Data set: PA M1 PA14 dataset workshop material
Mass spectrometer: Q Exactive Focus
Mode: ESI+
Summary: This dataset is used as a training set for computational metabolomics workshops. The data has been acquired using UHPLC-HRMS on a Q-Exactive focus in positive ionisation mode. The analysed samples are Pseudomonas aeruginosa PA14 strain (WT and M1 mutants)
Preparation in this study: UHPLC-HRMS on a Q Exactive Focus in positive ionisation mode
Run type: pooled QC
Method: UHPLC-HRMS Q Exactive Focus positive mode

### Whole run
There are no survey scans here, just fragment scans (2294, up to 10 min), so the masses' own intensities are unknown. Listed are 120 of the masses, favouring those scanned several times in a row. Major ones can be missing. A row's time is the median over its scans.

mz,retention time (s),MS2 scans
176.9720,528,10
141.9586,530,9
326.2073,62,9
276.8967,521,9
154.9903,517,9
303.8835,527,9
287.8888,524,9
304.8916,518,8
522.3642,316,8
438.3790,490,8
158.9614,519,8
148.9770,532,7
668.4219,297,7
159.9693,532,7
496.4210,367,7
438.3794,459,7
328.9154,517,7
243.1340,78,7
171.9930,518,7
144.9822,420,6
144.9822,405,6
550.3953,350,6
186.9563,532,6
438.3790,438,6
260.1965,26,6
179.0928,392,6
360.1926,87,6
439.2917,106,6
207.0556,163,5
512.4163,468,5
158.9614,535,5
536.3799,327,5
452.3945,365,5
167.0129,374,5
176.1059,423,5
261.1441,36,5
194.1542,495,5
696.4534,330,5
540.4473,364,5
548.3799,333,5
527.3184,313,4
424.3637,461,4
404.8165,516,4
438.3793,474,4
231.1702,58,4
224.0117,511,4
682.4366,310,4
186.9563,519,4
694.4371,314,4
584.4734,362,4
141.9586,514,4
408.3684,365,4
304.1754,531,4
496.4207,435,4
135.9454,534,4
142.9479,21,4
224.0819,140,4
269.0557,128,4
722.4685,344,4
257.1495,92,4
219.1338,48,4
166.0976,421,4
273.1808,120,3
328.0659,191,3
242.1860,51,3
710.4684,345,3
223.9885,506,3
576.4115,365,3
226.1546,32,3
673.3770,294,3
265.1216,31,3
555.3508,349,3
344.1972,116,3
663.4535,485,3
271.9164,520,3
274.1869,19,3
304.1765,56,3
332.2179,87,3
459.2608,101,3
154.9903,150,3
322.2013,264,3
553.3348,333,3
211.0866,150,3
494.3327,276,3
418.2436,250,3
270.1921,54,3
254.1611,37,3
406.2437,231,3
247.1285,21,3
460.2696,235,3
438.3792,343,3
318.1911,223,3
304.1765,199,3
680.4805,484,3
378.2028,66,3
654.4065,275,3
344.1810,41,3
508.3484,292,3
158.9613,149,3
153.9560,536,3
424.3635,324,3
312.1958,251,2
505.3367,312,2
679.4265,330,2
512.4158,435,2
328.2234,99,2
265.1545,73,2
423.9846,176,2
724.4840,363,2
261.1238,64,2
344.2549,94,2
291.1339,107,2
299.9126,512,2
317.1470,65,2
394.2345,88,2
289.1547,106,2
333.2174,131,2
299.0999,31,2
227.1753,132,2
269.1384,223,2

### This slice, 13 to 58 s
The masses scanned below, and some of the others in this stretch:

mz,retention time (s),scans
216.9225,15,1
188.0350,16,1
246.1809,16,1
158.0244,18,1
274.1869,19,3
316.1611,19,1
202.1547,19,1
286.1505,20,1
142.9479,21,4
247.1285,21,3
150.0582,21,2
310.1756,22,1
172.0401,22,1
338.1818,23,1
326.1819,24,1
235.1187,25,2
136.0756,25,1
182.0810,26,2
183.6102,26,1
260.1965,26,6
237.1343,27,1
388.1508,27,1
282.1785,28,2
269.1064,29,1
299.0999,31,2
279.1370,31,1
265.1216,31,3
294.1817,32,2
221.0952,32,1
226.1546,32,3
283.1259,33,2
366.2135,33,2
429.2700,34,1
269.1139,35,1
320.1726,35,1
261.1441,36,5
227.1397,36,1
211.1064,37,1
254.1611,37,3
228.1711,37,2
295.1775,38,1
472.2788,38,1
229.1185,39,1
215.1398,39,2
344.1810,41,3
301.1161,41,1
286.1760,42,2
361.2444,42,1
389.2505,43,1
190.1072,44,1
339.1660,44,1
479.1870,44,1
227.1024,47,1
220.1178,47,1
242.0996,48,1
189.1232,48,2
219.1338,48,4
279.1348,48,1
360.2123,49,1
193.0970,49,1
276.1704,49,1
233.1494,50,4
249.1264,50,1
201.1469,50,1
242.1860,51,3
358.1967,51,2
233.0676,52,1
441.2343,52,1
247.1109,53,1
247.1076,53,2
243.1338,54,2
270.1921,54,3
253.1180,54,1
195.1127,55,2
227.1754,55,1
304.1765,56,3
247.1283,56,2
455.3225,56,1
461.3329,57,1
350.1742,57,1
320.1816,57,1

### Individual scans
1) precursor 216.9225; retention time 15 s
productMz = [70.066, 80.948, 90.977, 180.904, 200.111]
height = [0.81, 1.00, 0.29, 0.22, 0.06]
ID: Likely inorganic or metal-containing ion. Estimated probability 0.80.

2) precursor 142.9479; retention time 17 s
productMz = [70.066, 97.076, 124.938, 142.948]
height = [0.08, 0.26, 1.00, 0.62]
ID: Mass differences fit H2O to 124.938.

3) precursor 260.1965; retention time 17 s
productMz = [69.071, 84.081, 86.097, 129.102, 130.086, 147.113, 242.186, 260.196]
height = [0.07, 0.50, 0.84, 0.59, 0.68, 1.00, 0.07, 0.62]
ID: Likely formula C12H25N3O3 ([M+H]+, ion C12H26N3O3+). Estimated probability 1.00.
Ranked candidates for C12H25N3O3 [M+H]+: isoleucyl-lysine, CCC(C)C(N)C(=O)NC(CCCCN)C(=O)O (20%); leucyllysine, CC(C)CC(N)C(=O)NC(CCCCN)C(=O)O (12%); something else (68%)
Peaks: 260.196 precursor; 242.186 C12H24N3O2+; 147.113 C6H15N2O2+; 130.086 C6H12NO2+; 129.102 C6H13N2O+; 86.097 C5H12N+; 84.081 C5H10N+; 69.071 C5H9+

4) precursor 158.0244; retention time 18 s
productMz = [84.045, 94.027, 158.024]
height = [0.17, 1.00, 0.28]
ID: Best ion formula, uncertain: C4H9NNaO2S+. Estimated probability 0.76.
Peaks: 158.024 precursor; 94.027 C3H5NNaO+; 84.045 C4H6NO+

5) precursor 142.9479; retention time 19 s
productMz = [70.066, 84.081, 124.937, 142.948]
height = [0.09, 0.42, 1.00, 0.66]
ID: Mass differences fit H2O to 124.937.

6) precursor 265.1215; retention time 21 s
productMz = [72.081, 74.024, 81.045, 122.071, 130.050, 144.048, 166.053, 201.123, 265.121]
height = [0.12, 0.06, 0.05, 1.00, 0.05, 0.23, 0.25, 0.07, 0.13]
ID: The ion is C10H21N2O4S+. A better scan would help confirm this.

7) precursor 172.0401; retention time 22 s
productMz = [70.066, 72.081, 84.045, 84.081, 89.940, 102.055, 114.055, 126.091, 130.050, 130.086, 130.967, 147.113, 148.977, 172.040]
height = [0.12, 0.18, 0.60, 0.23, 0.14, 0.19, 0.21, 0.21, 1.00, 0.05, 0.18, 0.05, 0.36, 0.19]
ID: The ion is C5H11NNaO2S+. Another ion of the same compound would help confirm this.

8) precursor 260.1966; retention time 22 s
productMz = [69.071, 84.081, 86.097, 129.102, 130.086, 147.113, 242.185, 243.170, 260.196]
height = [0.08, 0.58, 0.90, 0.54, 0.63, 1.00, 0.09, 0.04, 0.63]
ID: Likely formula C12H25N3O3 ([M+H]+, ion C12H26N3O3+). Estimated probability 1.00.
Ranked candidates for C12H25N3O3 [M+H]+: isoleucyl-lysine, CCC(C)C(N)C(=O)NC(CCCCN)C(=O)O (20%); leucyllysine, CC(C)CC(N)C(=O)NC(CCCCN)C(=O)O (12%); something else (68%)
Peaks: 260.196 precursor; 243.170 C12H23N2O3+; 242.185 C12H24N3O2+; 147.113 C6H15N2O2+; 130.086 C6H12NO2+; 129.102 C6H13N2O+; 86.097 C5H12N+; 84.081 C5H10N+; 69.071 C5H9+

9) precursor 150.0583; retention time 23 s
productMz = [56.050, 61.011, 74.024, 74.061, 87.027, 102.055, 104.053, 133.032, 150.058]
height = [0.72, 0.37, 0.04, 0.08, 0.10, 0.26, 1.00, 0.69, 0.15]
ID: [M+H]+ of Methionine (C5H11NO2S); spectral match. CSCCC(N)C(=O)O.
Peaks: 150.058 precursor; 133.032 C5H9O2S+; 104.053 C4H10NS+; 102.055 C4H8NO2+; 87.027 C4H7S+; 74.061 C3H8NO+; 74.024 C2H4NO2+; 61.011 C2H5S+; 56.050 C3H6N+

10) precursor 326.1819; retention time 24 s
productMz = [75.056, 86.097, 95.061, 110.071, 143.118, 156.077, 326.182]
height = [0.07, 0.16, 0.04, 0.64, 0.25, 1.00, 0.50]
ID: [M+H]+ of C14H23N5O4; a weak lead is CCC(C)C(NC(=O)CN)C(=O)NC(Cc1cnc[nH]1)C(=O)O or something close to it. Estimated probability 0.52. Likely class: Polypeptides.
Ranked candidates for C14H23N5O4 [M+H]+: CCC(C)C(NC(=O)CN)C(=O)NC(Cc1cnc[nH]1)C(=O)O (38%); CC(C)CC(NC(=O)CN)C(=O)NC(Cc1cnc[nH]1)C(=O)O (5%); something else (57%)
Peaks: 326.182 precursor; 156.077 C6H10N3O2+; 143.118 C7H15N2O+; 110.071 C5H8N3+; 95.061 C5H7N2+; 86.097 C5H12N+; 75.056 C2H7N2O+

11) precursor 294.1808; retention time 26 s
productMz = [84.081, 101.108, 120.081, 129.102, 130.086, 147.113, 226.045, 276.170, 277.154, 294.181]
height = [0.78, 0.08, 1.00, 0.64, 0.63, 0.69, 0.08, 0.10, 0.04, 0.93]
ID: [M+H]+ of C15H23N3O3; probably phenylalanyllysine, NCCCCC(NC(=O)C(N)Cc1ccccc1)C(=O)O or a near isomer. Estimated probability 0.73.
Peaks: 294.181 precursor; 277.154 C15H21N2O3+; 276.170 C15H22N3O2+; 147.113 C6H15N2O2+; 130.086 C6H12NO2+; 129.102 C6H13N2O+; 120.081 C8H10N+; 101.108 C5H13N2+; 84.081 C5H10N+

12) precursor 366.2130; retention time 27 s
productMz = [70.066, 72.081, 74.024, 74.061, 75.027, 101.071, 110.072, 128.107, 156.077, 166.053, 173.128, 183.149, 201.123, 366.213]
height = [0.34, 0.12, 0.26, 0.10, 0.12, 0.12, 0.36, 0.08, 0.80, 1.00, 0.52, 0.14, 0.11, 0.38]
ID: [M+H]+ of C17H27N5O4; a weak lead is CCC(C)C(NC(=O)C1CCCN1)C(=O)NC(Cc1cnc[nH]1)C(=O)O or something close to it. Estimated probability 0.51.
Ranked candidates for C17H27N5O4 [M+H]+: CCC(C)C(NC(=O)C1CCCN1)C(=O)NC(Cc1cnc[nH]1)C(=O)O (18%); CC(C)CC(NC(=O)C1CCCN1)C(=O)NC(Cc1cnc[nH]1)C(=O)O (8%); something else (74%)
Peaks: 366.213 precursor; 201.123 C9H17N2O3+; 183.149 C10H19N2O+; 173.128 C8H17N2O2+; 166.053 C11H6N2+•; 156.077 C6H10N3O2+; 128.107 C7H14NO+; 110.072 C5H8N3+; 101.071 C4H9N2O+; 74.061 C3H8NO+; 74.024 C2H4NO2+; 72.081 C4H10N+; 70.066 C4H8N+

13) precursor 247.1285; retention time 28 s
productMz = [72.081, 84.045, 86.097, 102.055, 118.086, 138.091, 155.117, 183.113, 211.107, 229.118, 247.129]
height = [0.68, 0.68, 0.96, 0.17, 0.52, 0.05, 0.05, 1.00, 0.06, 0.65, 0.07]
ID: [M+H]+ of C10H18N2O5; a weak lead is H-glu-val-oh, CC(C)C(NC(=O)C(N)CCC(=O)O)C(=O)O or something close to it. Estimated probability 0.66.
Peaks: 247.129 precursor; 229.118 C10H17N2O4+; 183.113 C9H15N2O2+; 155.117 C8H15N2O+; 138.091 C8H12NO+; 118.086 C5H12NO2+; 102.055 C4H8NO2+; 86.097 C5H12N+; 84.045 C4H6NO+; 72.081 C4H10N+

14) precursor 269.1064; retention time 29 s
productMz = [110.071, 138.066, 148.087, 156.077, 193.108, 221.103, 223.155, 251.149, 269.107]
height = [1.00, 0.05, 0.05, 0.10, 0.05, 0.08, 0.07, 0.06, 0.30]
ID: Best ion formula, uncertain: C11H17N4O2S+. Estimated probability 0.75.
Peaks: 269.107 precursor; 221.103 C10H13N4O2+; 193.108 C9H13N4O+; 156.077 C6H10N3O2+; 148.087 C8H10N3+; 138.066 C6H8N3O+; 110.071 C5H8N3+

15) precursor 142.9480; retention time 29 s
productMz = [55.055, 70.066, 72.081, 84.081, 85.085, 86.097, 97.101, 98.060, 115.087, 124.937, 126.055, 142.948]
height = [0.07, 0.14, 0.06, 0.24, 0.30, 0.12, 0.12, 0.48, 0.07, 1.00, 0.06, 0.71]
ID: Mass differences fit H2O to 124.937.

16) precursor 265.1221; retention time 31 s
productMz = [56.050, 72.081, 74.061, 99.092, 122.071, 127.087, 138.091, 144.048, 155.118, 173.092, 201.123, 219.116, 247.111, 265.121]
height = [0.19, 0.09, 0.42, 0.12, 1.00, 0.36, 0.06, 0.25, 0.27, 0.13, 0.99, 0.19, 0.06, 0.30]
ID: The ion is C10H21N2O4S+. Estimated probability 1.00.
Peaks: 265.121 precursor; 247.111 C10H19N2O3S+; 219.116 C9H19N2O2S+; 201.123 C9H17N2O3+; 173.092 C7H13N2O3+; 155.118 C8H15N2O+; 144.048 C6H10NOS+; 138.091 C8H12NO+; 127.087 C6H11N2O+; 99.092 C5H11N2+; 74.061 C3H8NO+; 72.081 C4H10N+; 56.050 C3H6N+

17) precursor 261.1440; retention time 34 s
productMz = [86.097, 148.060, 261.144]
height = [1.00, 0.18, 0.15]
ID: [M+H]+ of C11H20N2O5; probably Leu-Glu, CC(C)CC(N)C(=O)NC(CCC(=O)O)C(=O)O or a near isomer. Estimated probability 0.88.
Peaks: 261.144 precursor; 148.060 C5H10NO4+; 86.097 C5H12N+

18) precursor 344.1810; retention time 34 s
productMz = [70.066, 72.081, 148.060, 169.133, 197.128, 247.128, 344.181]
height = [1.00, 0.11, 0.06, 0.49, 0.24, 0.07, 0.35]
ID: [M+H]+ of C15H25N3O6; probably Pro-Val-Glu, CC(C)C(NC(=O)C1CCCN1)C(=O)NC(CCC(=O)O)C(=O)O or a near isomer. Estimated probability 0.73.
Peaks: 344.181 precursor; 247.128 C10H19N2O5+; 197.128 C10H17N2O2+; 169.133 C9H17N2O+; 148.060 C5H10NO4+; 72.081 C4H10N+; 70.066 C4H8N+

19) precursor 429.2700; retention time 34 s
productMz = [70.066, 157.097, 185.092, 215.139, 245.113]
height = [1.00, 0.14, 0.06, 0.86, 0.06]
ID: Best ion formula, uncertain: C20H37N4O6+. Estimated probability 0.78.
Peaks: 245.113 C10H17N2O5+; 215.139 C10H19N2O3+; 185.092 C8H13N2O3+; 157.097 C7H13N2O2+; 70.066 C4H8N+

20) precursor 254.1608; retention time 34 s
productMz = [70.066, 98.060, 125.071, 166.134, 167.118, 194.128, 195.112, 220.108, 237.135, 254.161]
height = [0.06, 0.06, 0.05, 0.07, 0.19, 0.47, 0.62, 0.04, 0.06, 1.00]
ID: [M+H]+ of C11H19N5O2; a weak lead is Verpacamide A, NC(N)=NCCCC1NC(=O)C2CCCN2C1=O or something close to it. Estimated probability 0.60.
Peaks: 254.161 precursor; 237.135 C11H17N4O2+; 195.112 C10H15N2O2+; 194.128 C10H16N3O+; 167.118 C9H15N2O+; 166.134 C9H16N3+; 125.071 C6H9N2O+; 98.060 C5H8NO+; 70.066 C4H8N+

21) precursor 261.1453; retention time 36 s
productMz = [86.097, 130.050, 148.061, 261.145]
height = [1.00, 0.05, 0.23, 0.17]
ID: [M+H]+ of C11H20N2O5; probably Leu-Glu, CC(C)CC(N)C(=O)NC(CCC(=O)O)C(=O)O or a near isomer. Estimated probability 0.88. Likely class: Carboxylic acids and derivatives.
Peaks: 261.145 precursor; 148.061 C5H10NO4+; 130.050 C5H8NO3+; 86.097 C5H12N+

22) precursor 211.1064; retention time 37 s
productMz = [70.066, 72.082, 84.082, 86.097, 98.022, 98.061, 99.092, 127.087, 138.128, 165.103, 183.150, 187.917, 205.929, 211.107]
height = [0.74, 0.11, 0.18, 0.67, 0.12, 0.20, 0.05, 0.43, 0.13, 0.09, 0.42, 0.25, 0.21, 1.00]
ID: Best ion formula, uncertain: C10H15N2O3+. Another ion of the same compound would help confirm this.

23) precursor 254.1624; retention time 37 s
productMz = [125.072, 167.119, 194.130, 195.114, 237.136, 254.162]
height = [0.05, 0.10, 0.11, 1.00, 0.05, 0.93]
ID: [M+H]+ of C11H19N5O2; a weak lead is Verpacamide A, NC(N)=NCCCC1NC(=O)C2CCCN2C1=O or something close to it. Estimated probability 0.60.
Peaks: 254.162 precursor; 237.136 C11H17N4O2+; 195.114 C10H15N2O2+; 194.130 C10H16N3O+; 167.119 C9H15N2O+; 125.072 C6H9N2O+

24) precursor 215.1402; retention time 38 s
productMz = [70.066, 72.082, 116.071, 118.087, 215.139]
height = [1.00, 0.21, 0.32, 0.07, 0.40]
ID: The ion is C10H19N2O3+. Estimated probability 1.00. Likely class: Carboxylic acids and derivatives.
Peaks: 215.139 precursor; 118.087 C5H12NO2+; 116.071 C5H10NO2+; 72.082 C4H10N+; 70.066 C4H8N+

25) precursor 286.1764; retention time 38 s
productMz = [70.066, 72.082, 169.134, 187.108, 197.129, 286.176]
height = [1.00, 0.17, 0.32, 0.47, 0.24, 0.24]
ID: [M+H]+ of C13H23N3O4; a weak lead is Pro-Val-Ala, CC(NC(=O)C(NC(=O)C1CCCN1)C(C)C)C(=O)O or something close to it. Estimated probability 0.68.
Peaks: 286.176 precursor; 197.129 C10H17N2O2+; 187.108 C8H15N2O3+; 169.134 C9H17N2O+; 72.082 C4H10N+; 70.066 C4H8N+

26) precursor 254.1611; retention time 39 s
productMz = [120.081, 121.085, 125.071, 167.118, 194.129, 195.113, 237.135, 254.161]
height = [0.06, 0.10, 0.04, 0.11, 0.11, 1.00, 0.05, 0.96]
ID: [M+H]+ of C11H19N5O2; a weak lead is Verpacamide A, NC(N)=NCCCC1NC(=O)C2CCCN2C1=O or something close to it. Estimated probability 0.60.
Peaks: 254.161 precursor; 237.135 C11H17N4O2+; 195.113 C10H15N2O2+; 194.129 C10H16N3O+; 167.118 C9H15N2O+; 125.071 C6H9N2O+; 120.081 C8H10N+

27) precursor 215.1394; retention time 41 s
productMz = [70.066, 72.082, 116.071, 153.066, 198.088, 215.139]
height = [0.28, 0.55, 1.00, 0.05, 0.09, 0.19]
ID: [M+H]+ of C10H18N2O3; probably Valylproline, CC(C)C(N)C(=O)N1CCCC1C(=O)O or a near isomer. Estimated probability 0.76.
Peaks: 215.139 precursor; 153.066 C7H9N2O2+; 116.071 C5H10NO2+; 72.082 C4H10N+; 70.066 C4H8N+

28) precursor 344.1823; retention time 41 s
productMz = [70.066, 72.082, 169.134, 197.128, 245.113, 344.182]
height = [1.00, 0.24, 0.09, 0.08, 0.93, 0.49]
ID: [M+H]+ of C15H25N3O6; a weak lead is Val-Pro-Glu, CC(C)C(N)C(=O)N1CCCC1C(=O)NC(CCC(=O)O)C(=O)O or something close to it. Estimated probability 0.53.
Peaks: 344.182 precursor; 245.113 C10H17N2O5+; 197.128 C10H17N2O2+; 169.134 C9H17N2O+; 72.082 C4H10N+; 70.066 C4H8N+

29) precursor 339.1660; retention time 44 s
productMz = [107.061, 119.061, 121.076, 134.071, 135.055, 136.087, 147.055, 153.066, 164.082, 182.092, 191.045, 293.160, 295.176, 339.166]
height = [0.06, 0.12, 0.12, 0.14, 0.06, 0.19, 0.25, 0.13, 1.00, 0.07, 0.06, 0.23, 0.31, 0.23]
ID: Likely formula C15H22N4O5 ([M+H]+, ion C15H23N4O5+). Estimated probability 0.89.
Peaks: 339.166 precursor; 295.176 C14H23N4O3+; 293.160 C14H21N4O3+; 191.045 C9H7N2O3+; 182.092 C8H12N3O2+; 164.082 C8H10N3O+; 153.066 C7H9N2O2+; 147.055 C8H7N2O+; 136.087 C7H10N3+; 135.055 C7H7N2O+; 134.071 C7H8N3+; 121.076 C7H9N2+; 119.061 C7H7N2+; 107.061 C6H7N2+

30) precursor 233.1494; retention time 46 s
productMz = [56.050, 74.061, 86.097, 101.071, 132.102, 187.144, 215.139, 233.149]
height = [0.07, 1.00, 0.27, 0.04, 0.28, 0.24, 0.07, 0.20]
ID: Likely formula C10H20N2O4 ([M+H]+, ion C10H21N2O4+). Estimated probability 0.99.
Peaks: 233.149 precursor; 215.139 C10H19N2O3+; 187.144 C9H19N2O2+; 132.102 C6H14NO2+; 101.071 C4H9N2O+; 86.097 C5H12N+; 74.061 C3H8NO+; 56.050 C3H6N+

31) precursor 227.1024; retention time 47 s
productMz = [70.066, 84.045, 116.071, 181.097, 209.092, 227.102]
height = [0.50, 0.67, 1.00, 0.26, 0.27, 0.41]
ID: PyroGlu-Pro, C10H14N2O4, [M+H]+, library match (level 2). SMILES O=C1CCC(C(=O)N2CCCC2C(=O)O)N1.
Peaks: 227.102 precursor; 209.092 C10H13N2O3+; 181.097 C9H13N2O2+; 116.071 C5H10NO2+; 84.045 C4H6NO+ (*C1CCC(=O)N1); 70.066 C4H8N+ pyrrolinium (proline/pyrrolidine immonium)

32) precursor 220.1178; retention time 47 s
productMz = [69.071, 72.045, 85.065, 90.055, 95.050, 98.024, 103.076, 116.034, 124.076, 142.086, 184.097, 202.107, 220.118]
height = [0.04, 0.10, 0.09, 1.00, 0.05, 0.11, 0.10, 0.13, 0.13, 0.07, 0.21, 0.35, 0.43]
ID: Level 2: pantothenic acid | C9H17NO5 | [M+H]+ | O=C(NCCC(=O)O)C(O)C(C)(C)CO Isomers are not excluded.
Peaks: 220.118 precursor; 202.107 C9H16NO4+; 184.097 C9H14NO3+; 142.086 C7H12NO2+; 124.076 C7H10NO+; 116.034 C4H6NO3+ (*C(=O)NCCC(=O)O); 103.076 C5H11O2+ (*C(O)C(C)(C)CO); 98.024 C4H4NO2+; 95.050 C6H7O+; 90.055 C3H8NO2+; 85.065 C5H9O+; 72.045 C3H6NO+; 69.071 C5H9+

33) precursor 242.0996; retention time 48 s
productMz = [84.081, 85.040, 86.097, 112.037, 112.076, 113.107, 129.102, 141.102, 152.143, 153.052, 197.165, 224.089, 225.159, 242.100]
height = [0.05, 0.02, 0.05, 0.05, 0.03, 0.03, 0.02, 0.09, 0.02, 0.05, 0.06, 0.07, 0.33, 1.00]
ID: Comes out with scan 32, and the two masses fit one molecule, C9H17NO5, as [M+H]+ there and [M+Na]+ here. The ion is then C9H17NNaO5+.

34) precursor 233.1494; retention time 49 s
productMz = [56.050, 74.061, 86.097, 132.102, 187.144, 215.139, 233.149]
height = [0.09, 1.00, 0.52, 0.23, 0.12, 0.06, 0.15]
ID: Likely formula C10H20N2O4 ([M+H]+, ion C10H21N2O4+). Estimated probability 0.99. Likely class: Carboxylic acids and derivatives.
Peaks: 233.149 precursor; 215.139 C10H19N2O3+; 187.144 C9H19N2O2+; 132.102 C6H14NO2+; 86.097 C5H12N+; 74.061 C3H8NO+; 56.050 C3H6N+

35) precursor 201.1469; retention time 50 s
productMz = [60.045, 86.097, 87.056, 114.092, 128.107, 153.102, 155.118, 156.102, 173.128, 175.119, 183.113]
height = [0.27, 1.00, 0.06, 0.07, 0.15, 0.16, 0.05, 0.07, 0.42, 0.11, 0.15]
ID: Not annotated.

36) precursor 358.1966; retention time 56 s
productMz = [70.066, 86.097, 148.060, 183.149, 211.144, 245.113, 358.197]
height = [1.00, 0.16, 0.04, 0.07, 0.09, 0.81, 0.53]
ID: [M+H]+ of C16H27N3O6; a weak lead is Ile-Pro-Glu, CCC(C)C(N)C(=O)N1CCCC1C(=O)NC(CCC(=O)O)C(=O)O or something close to it. Estimated probability 0.53.
Ranked candidates for C16H27N3O6 [M+H]+: Ile-Pro-Glu, CCC(C)C(N)C(=O)N1CCCC1C(=O)NC(CCC(=O)O)C(=O)O (13%); Leu-Pro-Glu, CC(C)CC(N)C(=O)N1CCCC1C(=O)NC(CCC(=O)O)C(=O)O (10%); something else (77%)
Peaks: 358.197 precursor; 245.113 C10H17N2O5+; 211.144 C11H19N2O2+; 183.149 C10H19N2O+; 148.060 C5H10NO4+; 86.097 C5H12N+; 70.066 C4H8N+

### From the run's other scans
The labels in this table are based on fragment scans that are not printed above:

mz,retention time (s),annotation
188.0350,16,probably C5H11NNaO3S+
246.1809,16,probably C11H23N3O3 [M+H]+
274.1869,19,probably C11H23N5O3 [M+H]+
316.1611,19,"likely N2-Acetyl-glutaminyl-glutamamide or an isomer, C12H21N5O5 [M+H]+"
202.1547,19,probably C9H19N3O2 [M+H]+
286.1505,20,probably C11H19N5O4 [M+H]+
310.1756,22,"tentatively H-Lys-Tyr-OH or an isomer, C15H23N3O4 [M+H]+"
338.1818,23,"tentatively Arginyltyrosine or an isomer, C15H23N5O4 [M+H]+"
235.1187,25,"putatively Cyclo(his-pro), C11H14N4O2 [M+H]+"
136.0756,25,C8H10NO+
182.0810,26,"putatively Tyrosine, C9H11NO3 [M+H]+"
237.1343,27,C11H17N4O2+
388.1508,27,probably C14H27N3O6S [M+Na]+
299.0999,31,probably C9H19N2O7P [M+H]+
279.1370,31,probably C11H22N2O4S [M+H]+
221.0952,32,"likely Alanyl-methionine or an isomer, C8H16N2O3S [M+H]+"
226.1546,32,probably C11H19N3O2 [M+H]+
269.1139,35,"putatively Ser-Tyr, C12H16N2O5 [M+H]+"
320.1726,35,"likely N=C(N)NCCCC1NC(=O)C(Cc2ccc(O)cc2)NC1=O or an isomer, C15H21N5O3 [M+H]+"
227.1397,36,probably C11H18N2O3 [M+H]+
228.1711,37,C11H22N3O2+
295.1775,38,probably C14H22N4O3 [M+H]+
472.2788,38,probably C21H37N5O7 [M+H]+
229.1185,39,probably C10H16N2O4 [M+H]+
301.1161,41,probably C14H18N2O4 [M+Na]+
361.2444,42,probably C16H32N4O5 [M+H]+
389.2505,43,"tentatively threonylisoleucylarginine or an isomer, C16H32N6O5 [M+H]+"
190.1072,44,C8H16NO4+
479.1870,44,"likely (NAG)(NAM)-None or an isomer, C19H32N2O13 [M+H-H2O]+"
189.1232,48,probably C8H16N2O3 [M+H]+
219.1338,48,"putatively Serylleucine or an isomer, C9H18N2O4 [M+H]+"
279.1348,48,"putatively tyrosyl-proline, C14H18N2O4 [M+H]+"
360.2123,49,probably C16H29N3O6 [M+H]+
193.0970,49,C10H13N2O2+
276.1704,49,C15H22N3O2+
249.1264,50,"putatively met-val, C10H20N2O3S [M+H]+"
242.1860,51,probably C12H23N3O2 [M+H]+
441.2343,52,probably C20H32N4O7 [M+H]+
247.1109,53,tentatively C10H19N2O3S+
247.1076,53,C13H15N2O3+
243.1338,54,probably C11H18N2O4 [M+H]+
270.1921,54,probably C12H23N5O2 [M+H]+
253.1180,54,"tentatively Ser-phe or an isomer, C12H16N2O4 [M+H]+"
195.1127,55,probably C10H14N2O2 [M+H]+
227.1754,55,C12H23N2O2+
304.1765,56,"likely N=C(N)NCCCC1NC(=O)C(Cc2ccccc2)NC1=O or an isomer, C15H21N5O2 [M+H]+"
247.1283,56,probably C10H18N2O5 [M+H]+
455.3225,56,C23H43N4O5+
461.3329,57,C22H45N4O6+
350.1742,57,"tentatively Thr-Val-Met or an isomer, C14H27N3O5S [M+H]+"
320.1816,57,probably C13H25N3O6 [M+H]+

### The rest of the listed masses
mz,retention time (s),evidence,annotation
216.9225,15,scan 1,probably an inorganic or metal-containing ion
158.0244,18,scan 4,tentatively C4H9NNaO2S+
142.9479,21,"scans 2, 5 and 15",not assigned
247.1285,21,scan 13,"tentatively H-glu-val-oh or an isomer, C10H18N2O5 [M+H]+"
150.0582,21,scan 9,"putatively Methionine, C5H11NO2S [M+H]+"
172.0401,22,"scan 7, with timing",probably [M+Na]+ of the molecule that gives 150.0582 (putatively Methionine)
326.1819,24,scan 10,"tentatively CCC(C)C(NC(=O)CN)C(=O)NC(Cc1cnc[nH]1)C(=O)O or an isomer, C14H23N5O4 [M+H]+"
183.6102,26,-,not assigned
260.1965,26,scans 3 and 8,probably C12H25N3O3 [M+H]+
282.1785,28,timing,probably [M+Na]+ of the molecule that gives 260.1965 (C12H25N3O3)
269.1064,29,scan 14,tentatively C11H17N4O2S+
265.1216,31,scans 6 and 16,probably C10H21N2O4S+
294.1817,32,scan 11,"likely phenylalanyllysine or an isomer, C15H23N3O3 [M+H]+"
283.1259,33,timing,probably [M+Na]+ of the molecule that gives 261.1441 (likely Leu-Glu or an isomer)
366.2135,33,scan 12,"tentatively CCC(C)C(NC(=O)C1CCCN1)C(=O)NC(Cc1cnc[nH]1)C(=O)O or an isomer, C17H27N5O4 [M+H]+"
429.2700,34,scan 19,tentatively C20H37N4O6+
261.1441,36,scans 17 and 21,"likely Leu-Glu or an isomer, C11H20N2O5 [M+H]+"
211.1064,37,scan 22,tentatively C10H15N2O3+
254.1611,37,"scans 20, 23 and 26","tentatively Verpacamide A or an isomer, C11H19N5O2 [M+H]+"
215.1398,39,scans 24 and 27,"likely Valylproline or an isomer, C10H18N2O3 [M+H]+"
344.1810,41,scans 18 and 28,"likely Pro-Val-Glu or an isomer, C15H25N3O6 [M+H]+"
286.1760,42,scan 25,"tentatively Pro-Val-Ala or an isomer, C13H23N3O4 [M+H]+"
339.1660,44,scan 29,probably C15H22N4O5 [M+H]+
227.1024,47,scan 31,"putatively PyroGlu-Pro, C10H14N2O4 [M+H]+"
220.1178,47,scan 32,"putatively pantothenic acid, C9H17NO5 [M+H]+"
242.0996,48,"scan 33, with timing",probably [M+Na]+ of the molecule that gives 220.1178 (putatively pantothenic acid)
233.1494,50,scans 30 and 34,probably C10H20N2O4 [M+H]+
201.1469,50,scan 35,not assigned
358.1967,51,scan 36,"tentatively Ile-Pro-Glu or an isomer, C16H27N3O6 [M+H]+"
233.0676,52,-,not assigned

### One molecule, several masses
- At 21 s, 2 masses probably come from one molecule, putatively Methionine (C5H11NO2S): 150.0582 [M+H]+ and 172.0401 [M+Na]+.
- At 26 s, 2 masses probably come from one molecule, C12H25N3O3: 260.1965 [M+H]+ and 282.1785 [M+Na]+.
- At 36 s, 2 masses probably come from one molecule, likely Leu-Glu or an isomer (C11H20N2O5): 261.1441 [M+H]+ and 283.1259 [M+Na]+.
- At 47 s, 2 masses probably come from one molecule, putatively pantothenic acid (C9H17NO5): 220.1178 [M+H]+ and 242.0996 [M+Na]+.